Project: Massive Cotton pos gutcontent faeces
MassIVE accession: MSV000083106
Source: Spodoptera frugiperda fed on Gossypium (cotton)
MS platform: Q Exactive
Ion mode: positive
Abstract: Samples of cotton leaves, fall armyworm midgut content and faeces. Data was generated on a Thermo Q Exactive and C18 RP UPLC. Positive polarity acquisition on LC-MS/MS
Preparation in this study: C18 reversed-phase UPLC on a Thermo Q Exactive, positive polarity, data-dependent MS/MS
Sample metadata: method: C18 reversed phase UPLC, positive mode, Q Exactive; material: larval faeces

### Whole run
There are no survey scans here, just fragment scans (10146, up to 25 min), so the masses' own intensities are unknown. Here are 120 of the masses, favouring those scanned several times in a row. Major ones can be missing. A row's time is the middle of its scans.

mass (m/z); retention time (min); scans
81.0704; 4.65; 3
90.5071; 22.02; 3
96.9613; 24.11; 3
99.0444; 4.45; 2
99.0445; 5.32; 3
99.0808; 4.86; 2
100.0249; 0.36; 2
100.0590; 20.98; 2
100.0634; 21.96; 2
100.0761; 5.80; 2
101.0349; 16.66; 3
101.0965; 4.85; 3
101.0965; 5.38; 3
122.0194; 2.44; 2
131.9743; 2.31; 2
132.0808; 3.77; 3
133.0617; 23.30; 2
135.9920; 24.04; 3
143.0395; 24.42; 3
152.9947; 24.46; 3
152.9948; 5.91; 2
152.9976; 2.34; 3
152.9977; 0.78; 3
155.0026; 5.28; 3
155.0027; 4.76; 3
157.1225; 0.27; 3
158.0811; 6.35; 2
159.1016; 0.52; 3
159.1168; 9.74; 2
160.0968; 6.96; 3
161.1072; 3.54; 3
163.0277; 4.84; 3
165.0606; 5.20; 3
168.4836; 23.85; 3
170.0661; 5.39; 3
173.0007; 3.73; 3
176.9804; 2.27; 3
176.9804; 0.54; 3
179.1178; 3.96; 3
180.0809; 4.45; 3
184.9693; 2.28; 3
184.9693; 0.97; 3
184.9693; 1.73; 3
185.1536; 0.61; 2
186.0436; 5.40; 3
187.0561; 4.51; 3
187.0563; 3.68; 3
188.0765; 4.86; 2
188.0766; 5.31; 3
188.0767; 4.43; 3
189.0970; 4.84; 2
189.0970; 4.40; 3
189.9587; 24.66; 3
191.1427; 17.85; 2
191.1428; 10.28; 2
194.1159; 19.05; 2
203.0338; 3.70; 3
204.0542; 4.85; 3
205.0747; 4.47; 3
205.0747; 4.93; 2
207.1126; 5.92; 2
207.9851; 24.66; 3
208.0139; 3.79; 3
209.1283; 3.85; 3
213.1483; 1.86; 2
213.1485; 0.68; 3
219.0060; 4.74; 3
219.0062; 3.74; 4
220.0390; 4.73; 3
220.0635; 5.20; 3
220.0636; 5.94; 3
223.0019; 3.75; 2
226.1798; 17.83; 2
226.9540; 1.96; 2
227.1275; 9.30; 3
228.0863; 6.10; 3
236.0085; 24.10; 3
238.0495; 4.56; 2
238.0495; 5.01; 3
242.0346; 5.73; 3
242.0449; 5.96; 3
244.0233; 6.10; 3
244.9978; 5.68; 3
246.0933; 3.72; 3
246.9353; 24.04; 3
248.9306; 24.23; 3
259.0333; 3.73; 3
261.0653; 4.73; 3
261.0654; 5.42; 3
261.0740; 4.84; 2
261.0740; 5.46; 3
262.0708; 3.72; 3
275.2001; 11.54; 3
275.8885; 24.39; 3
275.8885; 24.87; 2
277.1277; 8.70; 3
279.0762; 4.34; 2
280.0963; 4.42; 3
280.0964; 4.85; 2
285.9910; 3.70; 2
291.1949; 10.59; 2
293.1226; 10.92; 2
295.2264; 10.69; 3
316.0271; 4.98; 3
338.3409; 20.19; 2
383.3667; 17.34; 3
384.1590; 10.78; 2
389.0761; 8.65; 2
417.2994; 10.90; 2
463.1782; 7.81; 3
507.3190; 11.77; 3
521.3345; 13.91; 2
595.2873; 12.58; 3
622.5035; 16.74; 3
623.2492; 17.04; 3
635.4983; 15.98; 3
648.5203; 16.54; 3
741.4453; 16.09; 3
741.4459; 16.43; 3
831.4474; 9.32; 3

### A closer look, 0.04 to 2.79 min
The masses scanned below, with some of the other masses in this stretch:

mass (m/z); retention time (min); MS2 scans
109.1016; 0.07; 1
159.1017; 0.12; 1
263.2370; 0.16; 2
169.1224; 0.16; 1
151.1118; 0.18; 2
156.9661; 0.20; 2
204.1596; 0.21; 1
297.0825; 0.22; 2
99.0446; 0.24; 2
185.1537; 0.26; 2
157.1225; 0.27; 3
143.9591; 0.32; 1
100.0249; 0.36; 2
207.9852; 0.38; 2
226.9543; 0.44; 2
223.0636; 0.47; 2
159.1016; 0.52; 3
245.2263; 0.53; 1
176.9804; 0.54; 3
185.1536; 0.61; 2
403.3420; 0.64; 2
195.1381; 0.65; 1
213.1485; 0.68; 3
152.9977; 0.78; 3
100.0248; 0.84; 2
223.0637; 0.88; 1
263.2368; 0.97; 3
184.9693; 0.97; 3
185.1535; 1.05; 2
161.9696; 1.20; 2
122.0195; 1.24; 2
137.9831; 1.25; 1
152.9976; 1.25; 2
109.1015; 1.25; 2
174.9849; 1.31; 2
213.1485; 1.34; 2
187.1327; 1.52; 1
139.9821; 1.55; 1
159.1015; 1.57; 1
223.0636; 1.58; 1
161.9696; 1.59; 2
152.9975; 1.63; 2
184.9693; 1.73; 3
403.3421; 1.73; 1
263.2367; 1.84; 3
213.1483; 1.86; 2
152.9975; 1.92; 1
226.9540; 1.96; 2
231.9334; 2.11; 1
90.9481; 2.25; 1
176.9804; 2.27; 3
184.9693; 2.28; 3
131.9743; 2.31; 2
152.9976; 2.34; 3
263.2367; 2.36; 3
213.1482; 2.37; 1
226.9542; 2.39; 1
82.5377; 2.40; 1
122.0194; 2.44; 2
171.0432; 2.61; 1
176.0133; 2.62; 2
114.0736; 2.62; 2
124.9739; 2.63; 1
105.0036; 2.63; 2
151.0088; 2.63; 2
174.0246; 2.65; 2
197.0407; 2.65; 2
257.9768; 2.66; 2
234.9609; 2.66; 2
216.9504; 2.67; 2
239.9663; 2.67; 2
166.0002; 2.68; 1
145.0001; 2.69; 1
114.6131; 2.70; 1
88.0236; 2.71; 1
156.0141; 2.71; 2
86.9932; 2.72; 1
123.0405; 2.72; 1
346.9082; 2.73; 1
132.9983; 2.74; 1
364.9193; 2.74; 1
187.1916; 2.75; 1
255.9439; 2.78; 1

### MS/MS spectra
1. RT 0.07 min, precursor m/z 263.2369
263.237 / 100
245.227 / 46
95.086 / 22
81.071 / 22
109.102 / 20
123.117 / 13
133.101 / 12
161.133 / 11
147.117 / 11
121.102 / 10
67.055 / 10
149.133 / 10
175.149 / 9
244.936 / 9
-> The ion is C18H31O+. Estimated probability 1.00.
Peak formulas, by exact mass: 67.055: C5H7+ (C13H24O lost) | 81.071: C6H9+ (C12H22O lost) | 95.086: C7H11+ (C11H20O lost) | 109.102: C8H13+ (C10H18O lost) | 121.102: C9H13+ (C9H18O lost) | 123.117: C9H15+ (C9H16O lost) | 133.101: C10H13+ (C8H18O lost) | 147.117: C11H15+ (C7H16O lost) | 149.133: C11H17+ (C7H14O lost) | 161.133: C12H17+ (C6H14O lost) | 175.149: C13H19+ (C5H12O lost) | 245.227: C18H29+ (H2O lost) | 263.237: C18H31O+ precursor

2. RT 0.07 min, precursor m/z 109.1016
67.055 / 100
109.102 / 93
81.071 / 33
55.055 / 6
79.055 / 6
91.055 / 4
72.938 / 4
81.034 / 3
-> The ion is C8H13+. Estimated probability 1.00.
Peak formulas, by exact mass: 55.055: C4H7+ (C4H6 lost) | 67.055: C5H7+ (C3H6 lost) | 79.055: C6H7+ (C2H6 lost) | 81.071: C6H9+ (C2H4 lost) | 109.102: C8H13+ precursor

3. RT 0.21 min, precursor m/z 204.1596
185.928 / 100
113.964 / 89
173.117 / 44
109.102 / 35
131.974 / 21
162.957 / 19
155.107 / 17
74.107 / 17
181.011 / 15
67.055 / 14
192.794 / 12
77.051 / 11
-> Mass differences fit CH5N to 173.117. Fragments with one fitting formula: 173.117 C9H17O3+.

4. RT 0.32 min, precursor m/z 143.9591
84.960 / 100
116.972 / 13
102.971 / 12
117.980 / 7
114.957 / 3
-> Reads as inorganic or metal-containing ion. Estimated probability 0.80.

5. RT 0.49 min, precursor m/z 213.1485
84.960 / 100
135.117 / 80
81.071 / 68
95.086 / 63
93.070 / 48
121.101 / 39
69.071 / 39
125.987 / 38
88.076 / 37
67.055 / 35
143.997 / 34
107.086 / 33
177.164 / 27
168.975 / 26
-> The ion is C12H21O3+. Estimated probability 1.00.
Peak formulas, by exact mass: 67.055: C5H7+ (C7H14O3 lost) | 69.071: C5H9+ (C7H12O3 lost) | 81.071: C6H9+ (C6H12O3 lost) | 93.070: C7H9+ (C5H12O3 lost) | 95.086: C7H11+ (C5H10O3 lost) | 107.086: C8H11+ (C4H10O3 lost) | 121.101: C9H13+ (C3H8O3 lost) | 135.117: C10H15+ (C2H6O3 lost)

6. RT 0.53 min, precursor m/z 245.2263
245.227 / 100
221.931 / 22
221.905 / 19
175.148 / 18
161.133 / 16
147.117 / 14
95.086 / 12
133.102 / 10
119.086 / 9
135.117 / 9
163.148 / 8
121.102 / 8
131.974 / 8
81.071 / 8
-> The ion is C18H29+. Another ion of the same compound would help confirm this. Estimated probability 0.96.
Peak formulas, by exact mass: 81.071: C6H9+ (C12H20 lost) | 95.086: C7H11+ (C11H18 lost) | 119.086: C9H11+ (C9H18 lost) | 121.102: C9H13+ (C9H16 lost) | 133.102: C10H13+ (C8H16 lost) | 135.117: C10H15+ (C8H14 lost) | 147.117: C11H15+ (C7H14 lost) | 161.133: C12H17+ (C6H12 lost) | 163.148: C12H19+ (C6H10 lost) | 175.148: C13H19+ (C5H10 lost) | 245.227: C18H29+ precursor

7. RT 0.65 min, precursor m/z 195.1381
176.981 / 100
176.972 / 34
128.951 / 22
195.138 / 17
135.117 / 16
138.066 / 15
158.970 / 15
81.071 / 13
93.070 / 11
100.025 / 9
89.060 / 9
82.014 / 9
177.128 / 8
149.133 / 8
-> Best ion formula, uncertain: C12H19O2+. Much of the strong signal is not assigned to this ion.

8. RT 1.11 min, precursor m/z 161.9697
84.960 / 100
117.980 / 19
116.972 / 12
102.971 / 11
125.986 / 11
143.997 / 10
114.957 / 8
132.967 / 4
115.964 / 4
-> Reads as inorganic or metal-containing ion. Estimated probability 0.80.

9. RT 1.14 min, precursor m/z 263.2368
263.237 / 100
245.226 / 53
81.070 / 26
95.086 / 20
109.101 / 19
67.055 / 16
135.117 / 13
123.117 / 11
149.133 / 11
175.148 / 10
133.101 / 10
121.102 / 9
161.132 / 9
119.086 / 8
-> The ion is C18H31O+. Estimated probability 1.00.
Peak formulas, by exact mass: 67.055: C5H7+ (C13H24O lost) | 81.070: C6H9+ (C12H22O lost) | 95.086: C7H11+ (C11H20O lost) | 109.101: C8H13+ (C10H18O lost) | 119.086: C9H11+ (C9H20O lost) | 121.102: C9H13+ (C9H18O lost) | 123.117: C9H15+ (C9H16O lost) | 133.101: C10H13+ (C8H18O lost) | 135.117: C10H15+ (C8H16O lost) | 149.133: C11H17+ (C7H14O lost) | 161.132: C12H17+ (C6H14O lost) | 175.148: C13H19+ (C5H12O lost) | 245.226: C18H29+ (H2O lost) | 263.237: C18H31O+ precursor

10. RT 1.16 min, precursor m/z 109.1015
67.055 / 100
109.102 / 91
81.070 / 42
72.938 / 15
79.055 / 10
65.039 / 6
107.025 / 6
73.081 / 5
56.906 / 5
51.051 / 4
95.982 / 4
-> The ion is C8H13+. May be an in-source fragment. Estimated probability 1.00.
Peak formulas, by exact mass: 65.039: C5H5+ (C3H8 lost) | 67.055: C5H7+ (C3H6 lost) | 79.055: C6H7+ (C2H6 lost) | 81.070: C6H9+ (C2H4 lost) | 109.102: C8H13+ precursor

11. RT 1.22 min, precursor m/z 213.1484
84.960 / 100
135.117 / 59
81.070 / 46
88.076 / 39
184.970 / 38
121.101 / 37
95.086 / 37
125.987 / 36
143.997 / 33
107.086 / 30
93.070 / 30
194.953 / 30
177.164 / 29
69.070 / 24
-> The ion is C12H21O3+. Estimated probability 1.00.
Peak formulas, by exact mass: 69.070: C5H9+ (C7H12O3 lost) | 81.070: C6H9+ (C6H12O3 lost) | 93.070: C7H9+ (C5H12O3 lost) | 95.086: C7H11+ (C5H10O3 lost) | 107.086: C8H11+ (C4H10O3 lost) | 121.101: C9H13+ (C3H8O3 lost) | 135.117: C10H15+ (C2H6O3 lost)

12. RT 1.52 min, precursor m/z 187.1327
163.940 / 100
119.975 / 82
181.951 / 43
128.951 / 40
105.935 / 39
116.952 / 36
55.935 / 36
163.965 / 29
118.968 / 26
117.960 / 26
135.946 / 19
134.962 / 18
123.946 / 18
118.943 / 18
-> Reads as inorganic or metal-containing ion. Estimated probability 0.80.

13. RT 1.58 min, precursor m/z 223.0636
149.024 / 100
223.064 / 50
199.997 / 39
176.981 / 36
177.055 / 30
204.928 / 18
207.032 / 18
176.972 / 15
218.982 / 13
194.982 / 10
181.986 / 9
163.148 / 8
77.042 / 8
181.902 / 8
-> No annotation.

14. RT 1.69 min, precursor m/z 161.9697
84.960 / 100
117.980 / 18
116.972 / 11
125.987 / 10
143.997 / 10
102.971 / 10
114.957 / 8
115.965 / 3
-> Reads as inorganic or metal-containing ion. Estimated probability 0.80.

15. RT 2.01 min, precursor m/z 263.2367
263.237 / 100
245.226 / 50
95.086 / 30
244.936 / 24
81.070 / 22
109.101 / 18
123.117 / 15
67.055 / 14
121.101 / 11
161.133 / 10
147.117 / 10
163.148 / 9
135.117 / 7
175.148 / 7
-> Likely formula C18H32O2 ([M+H-H2O]+, ion C18H31O+). Estimated probability 0.79.
Peak formulas, by exact mass: 67.055: C5H7+ (C13H24O lost) | 81.070: C6H9+ (C12H22O lost) | 95.086: C7H11+ (C11H20O lost) | 109.101: C8H13+ (C10H18O lost) | 121.101: C9H13+ (C9H18O lost) | 123.117: C9H15+ (C9H16O lost) | 135.117: C10H15+ (C8H16O lost) | 147.117: C11H15+ (C7H16O lost) | 161.133: C12H17+ (C6H14O lost) | 163.148: C12H19+ (C6H12O lost) | 175.148: C13H19+ (C5H12O lost) | 245.226: C18H29+ (H2O lost) | 263.237: C18H31O+ precursor

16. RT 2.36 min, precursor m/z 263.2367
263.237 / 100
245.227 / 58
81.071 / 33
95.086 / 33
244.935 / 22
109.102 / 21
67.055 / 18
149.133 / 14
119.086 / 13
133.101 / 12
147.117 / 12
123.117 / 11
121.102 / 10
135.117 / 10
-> Likely formula C18H32O2 ([M+H-H2O]+, ion C18H31O+). Estimated probability 0.79.
Peak formulas, by exact mass: 67.055: C5H7+ (C13H24O lost) | 81.071: C6H9+ (C12H22O lost) | 95.086: C7H11+ (C11H20O lost) | 109.102: C8H13+ (C10H18O lost) | 119.086: C9H11+ (C9H20O lost) | 121.102: C9H13+ (C9H18O lost) | 123.117: C9H15+ (C9H16O lost) | 133.101: C10H13+ (C8H18O lost) | 135.117: C10H15+ (C8H16O lost) | 147.117: C11H15+ (C7H16O lost) | 149.133: C11H17+ (C7H14O lost) | 245.227: C18H29+ (H2O lost) | 263.237: C18H31O+ precursor

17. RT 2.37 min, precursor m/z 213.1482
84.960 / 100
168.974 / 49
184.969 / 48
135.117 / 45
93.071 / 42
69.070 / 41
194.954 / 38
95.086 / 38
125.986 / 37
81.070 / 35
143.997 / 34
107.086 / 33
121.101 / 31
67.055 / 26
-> The ion is C12H21O3+. Estimated probability 1.00.
Peak formulas, by exact mass: 67.055: C5H7+ (C7H14O3 lost) | 69.070: C5H9+ (C7H12O3 lost) | 81.070: C6H9+ (C6H12O3 lost) | 93.071: C7H9+ (C5H12O3 lost) | 95.086: C7H11+ (C5H10O3 lost) | 107.086: C8H11+ (C4H10O3 lost) | 121.101: C9H13+ (C3H8O3 lost) | 135.117: C10H15+ (C2H6O3 lost)

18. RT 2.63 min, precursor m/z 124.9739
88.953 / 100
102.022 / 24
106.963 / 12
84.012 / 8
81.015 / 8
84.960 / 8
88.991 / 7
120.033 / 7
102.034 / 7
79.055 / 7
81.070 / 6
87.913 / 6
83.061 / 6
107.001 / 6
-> Mass differences fit H2O to 106.963, 2 H2O to 88.953.

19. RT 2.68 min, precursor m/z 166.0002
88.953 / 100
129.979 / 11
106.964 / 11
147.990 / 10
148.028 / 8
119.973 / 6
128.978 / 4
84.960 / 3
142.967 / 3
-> Reads as inorganic or metal-containing ion. Estimated probability 0.80.

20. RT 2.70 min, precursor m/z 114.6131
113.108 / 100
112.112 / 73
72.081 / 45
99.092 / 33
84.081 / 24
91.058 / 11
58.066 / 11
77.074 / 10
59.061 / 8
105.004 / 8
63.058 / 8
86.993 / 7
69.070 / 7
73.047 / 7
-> Unknown.

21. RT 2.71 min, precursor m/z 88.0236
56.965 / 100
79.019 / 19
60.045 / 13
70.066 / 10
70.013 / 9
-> Unassigned.

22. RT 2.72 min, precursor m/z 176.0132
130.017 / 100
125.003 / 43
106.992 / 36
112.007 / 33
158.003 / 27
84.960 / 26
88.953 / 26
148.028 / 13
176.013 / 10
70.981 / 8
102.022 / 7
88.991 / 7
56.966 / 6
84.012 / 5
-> Probably not a sample metabolite as such: calcium adduct ion, CaC6H6N3O+. Estimated probability 0.82.

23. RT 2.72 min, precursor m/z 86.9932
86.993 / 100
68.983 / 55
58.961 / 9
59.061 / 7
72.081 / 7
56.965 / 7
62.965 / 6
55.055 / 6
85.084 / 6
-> Reads as inorganic or metal-containing ion. Estimated probability 0.80.

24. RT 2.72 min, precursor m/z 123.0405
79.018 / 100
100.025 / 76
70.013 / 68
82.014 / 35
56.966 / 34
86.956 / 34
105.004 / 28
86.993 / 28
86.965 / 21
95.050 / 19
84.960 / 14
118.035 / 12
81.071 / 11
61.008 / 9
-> Probably not a sample metabolite as such: magnesium adduct ion, MgC4H7N2O+. This scan alone may not settle the call. Estimated probability 0.72.

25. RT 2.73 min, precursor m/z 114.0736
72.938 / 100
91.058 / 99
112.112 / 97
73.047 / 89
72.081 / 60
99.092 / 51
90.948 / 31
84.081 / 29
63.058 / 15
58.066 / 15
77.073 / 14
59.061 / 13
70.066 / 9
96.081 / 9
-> No annotation.

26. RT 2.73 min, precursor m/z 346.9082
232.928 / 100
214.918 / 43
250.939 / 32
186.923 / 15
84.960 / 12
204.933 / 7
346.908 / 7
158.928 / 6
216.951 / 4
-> Reads as inorganic or metal-containing ion. Estimated probability 0.80.

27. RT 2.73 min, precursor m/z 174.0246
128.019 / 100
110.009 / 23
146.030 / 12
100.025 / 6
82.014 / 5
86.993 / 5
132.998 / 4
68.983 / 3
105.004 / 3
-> Probably not a sample metabolite as such: magnesium adduct ion, MgC4H8NO5+. Estimated probability 0.90.

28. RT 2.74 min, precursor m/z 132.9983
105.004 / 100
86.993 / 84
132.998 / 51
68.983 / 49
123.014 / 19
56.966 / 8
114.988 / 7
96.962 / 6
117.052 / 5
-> Probably not a sample metabolite as such: magnesium adduct ion, MgC2H5O5+. Estimated probability 0.97.

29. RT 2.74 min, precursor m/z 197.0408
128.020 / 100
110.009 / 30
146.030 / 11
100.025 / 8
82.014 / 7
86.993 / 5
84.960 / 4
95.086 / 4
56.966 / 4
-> Probably not a sample metabolite as such: magnesium adduct ion, MgC6H9N2O4+. Estimated probability 0.82.

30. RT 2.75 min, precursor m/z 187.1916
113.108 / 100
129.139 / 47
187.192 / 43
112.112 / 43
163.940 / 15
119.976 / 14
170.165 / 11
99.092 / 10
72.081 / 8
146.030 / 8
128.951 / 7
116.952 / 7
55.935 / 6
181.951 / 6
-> Likely formula C9H22N4 ([M+H]+, ion C9H23N4+). Estimated probability 0.97.
Peak formulas, by exact mass: 72.081: C4H10N+ (C5H13N3 lost) | 99.092: C5H11N2+ (C4H12N2 lost) | 112.112: C7H14N+ (C2H9N3 lost) | 113.108: C6H13N2+ (C3H10N2 lost) | 129.139: C7H17N2+ (C2H6N2 lost) | 170.165: C9H20N3+ (NH3 lost) | 187.192: C9H23N4+ precursor

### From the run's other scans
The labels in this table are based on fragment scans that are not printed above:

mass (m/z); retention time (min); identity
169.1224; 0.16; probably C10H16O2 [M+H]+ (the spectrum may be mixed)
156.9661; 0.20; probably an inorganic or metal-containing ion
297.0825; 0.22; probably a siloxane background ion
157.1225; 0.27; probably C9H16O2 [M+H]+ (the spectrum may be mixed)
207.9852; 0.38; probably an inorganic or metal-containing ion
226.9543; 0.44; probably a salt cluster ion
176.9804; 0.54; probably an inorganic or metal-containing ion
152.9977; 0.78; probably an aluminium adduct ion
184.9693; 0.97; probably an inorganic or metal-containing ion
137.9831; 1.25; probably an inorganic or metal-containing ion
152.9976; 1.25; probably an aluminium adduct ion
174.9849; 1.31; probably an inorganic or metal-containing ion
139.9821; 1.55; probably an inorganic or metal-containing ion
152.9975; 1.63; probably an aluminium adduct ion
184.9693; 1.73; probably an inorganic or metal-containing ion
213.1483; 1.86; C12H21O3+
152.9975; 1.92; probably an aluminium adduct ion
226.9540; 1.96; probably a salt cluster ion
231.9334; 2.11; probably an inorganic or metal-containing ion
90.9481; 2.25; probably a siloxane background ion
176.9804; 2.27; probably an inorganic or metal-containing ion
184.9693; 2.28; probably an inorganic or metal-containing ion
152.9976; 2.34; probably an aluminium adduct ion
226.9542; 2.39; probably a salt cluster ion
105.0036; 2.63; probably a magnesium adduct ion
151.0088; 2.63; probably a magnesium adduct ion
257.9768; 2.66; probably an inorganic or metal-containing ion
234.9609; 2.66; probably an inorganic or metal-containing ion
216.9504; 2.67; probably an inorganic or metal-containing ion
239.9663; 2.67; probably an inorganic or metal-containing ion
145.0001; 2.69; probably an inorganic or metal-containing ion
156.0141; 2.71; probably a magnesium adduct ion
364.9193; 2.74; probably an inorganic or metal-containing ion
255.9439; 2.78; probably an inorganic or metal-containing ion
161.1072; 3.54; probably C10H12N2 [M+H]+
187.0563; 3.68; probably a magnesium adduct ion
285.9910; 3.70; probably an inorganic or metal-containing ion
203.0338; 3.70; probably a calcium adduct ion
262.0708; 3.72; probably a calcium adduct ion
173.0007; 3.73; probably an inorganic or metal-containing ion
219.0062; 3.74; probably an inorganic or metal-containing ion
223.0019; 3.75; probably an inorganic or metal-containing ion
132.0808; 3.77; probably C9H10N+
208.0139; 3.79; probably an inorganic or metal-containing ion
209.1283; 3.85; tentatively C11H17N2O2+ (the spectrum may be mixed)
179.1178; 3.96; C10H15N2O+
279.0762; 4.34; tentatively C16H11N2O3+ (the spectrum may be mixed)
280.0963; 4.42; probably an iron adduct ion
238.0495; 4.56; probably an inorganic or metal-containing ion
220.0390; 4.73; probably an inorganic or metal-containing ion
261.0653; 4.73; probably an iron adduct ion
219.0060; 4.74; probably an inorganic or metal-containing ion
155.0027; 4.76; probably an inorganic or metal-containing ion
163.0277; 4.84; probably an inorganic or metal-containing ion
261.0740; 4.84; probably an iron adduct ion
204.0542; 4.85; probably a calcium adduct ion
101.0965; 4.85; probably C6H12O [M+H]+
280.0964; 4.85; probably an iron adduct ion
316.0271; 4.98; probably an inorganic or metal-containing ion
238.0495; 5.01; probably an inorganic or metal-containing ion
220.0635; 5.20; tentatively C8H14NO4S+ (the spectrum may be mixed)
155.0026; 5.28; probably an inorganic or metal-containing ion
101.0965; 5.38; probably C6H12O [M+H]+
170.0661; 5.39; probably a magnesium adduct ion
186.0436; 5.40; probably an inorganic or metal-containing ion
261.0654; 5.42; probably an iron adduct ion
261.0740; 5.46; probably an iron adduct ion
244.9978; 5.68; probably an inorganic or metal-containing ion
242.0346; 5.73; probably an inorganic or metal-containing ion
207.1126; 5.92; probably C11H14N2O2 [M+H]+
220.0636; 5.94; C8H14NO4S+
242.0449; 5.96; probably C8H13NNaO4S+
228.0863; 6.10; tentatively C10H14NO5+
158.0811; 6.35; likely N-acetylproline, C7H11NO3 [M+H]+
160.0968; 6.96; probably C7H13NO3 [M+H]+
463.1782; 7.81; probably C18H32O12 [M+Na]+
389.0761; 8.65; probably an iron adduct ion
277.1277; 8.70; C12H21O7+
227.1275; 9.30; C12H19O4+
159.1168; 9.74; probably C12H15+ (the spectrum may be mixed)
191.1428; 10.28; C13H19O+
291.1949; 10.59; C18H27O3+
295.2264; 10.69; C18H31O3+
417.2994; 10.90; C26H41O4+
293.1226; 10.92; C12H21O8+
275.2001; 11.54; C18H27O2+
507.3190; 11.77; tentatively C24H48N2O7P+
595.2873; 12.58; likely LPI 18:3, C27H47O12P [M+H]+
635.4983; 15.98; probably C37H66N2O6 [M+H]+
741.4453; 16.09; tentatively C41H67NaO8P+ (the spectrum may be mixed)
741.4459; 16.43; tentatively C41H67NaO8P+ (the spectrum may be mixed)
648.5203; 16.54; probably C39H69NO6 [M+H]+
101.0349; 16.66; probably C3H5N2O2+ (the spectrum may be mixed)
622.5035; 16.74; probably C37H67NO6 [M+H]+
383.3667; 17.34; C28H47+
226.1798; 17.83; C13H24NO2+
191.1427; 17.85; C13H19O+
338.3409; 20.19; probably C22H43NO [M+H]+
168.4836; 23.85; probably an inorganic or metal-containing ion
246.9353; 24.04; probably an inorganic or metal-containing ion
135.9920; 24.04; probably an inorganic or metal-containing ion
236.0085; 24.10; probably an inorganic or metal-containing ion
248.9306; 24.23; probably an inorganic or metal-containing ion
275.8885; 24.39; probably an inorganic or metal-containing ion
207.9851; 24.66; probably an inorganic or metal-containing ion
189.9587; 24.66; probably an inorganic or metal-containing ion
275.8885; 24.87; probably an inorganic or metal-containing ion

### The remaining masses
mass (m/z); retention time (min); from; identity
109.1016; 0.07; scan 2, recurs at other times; C8H13+ (perhaps background, or a peak's tail)
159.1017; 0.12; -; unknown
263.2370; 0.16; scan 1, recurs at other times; C18H31O+ (perhaps background, or a peak's tail)
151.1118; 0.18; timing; probably [M+H-H2O]+ of the molecule that gives 169.1224 (C10H16O2)
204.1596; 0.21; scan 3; unknown
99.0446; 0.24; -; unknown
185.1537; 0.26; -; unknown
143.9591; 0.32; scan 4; probably an inorganic or metal-containing ion
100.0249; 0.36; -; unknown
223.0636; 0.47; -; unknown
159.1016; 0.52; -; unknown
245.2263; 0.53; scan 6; probably C18H29+
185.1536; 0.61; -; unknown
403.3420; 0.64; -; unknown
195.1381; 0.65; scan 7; tentatively C12H19O2+ (the spectrum may be mixed)
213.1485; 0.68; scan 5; C12H21O3+
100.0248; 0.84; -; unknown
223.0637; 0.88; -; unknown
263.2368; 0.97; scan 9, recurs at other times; C18H31O+ (perhaps background, or a peak's tail)
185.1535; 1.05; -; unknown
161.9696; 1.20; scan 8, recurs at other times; probably an inorganic or metal-containing ion (perhaps background, or a peak's tail)
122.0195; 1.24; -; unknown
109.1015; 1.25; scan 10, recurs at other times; C8H13+ (perhaps background, or a peak's tail)
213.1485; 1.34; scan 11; C12H21O3+
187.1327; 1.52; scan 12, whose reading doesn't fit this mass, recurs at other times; unknown (perhaps background, or a peak's tail)
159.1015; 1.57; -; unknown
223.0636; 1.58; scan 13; unknown
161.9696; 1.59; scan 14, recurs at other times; probably an inorganic or metal-containing ion (perhaps background, or a peak's tail)
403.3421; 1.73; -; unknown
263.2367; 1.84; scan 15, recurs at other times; probably C18H32O2 [M+H-H2O]+ (perhaps background, or a peak's tail)
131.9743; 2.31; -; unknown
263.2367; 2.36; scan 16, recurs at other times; probably C18H32O2 [M+H-H2O]+ (perhaps background, or a peak's tail)
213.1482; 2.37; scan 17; C12H21O3+
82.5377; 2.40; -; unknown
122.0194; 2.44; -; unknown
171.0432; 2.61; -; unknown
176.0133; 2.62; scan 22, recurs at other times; probably a calcium adduct ion (perhaps background, or a peak's tail)
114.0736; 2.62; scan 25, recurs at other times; unknown (perhaps background, or a peak's tail)
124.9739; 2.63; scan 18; unknown
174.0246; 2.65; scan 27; probably a magnesium adduct ion
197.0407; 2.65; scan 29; probably a magnesium adduct ion
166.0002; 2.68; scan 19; probably an inorganic or metal-containing ion
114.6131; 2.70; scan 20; unknown
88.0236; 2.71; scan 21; unknown
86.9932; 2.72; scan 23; probably an inorganic or metal-containing ion
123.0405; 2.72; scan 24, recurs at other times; probably a magnesium adduct ion (perhaps background, or a peak's tail)
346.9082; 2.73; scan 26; probably an inorganic or metal-containing ion
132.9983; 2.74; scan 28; probably a magnesium adduct ion
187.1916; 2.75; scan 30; probably C9H22N4 [M+H]+
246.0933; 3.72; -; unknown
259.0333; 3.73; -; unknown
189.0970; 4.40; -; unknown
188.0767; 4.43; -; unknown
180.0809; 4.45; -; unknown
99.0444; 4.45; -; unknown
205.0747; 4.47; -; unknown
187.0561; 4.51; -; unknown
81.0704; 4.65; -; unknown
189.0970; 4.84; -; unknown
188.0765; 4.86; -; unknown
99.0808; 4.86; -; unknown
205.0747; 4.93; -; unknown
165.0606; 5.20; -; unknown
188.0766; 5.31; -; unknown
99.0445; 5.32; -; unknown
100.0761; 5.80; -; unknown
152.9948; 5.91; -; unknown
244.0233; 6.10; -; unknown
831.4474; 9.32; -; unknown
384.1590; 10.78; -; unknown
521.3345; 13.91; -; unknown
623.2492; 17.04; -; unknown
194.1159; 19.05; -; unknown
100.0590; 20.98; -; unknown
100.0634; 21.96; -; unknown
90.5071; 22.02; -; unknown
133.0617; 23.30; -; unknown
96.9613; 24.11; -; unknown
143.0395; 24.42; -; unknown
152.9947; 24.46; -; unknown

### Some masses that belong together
- At 0.16 min, 2 masses probably come from one molecule, C10H16O2: 169.1224 [M+H]+ and 151.1118 [M+H-H2O]+.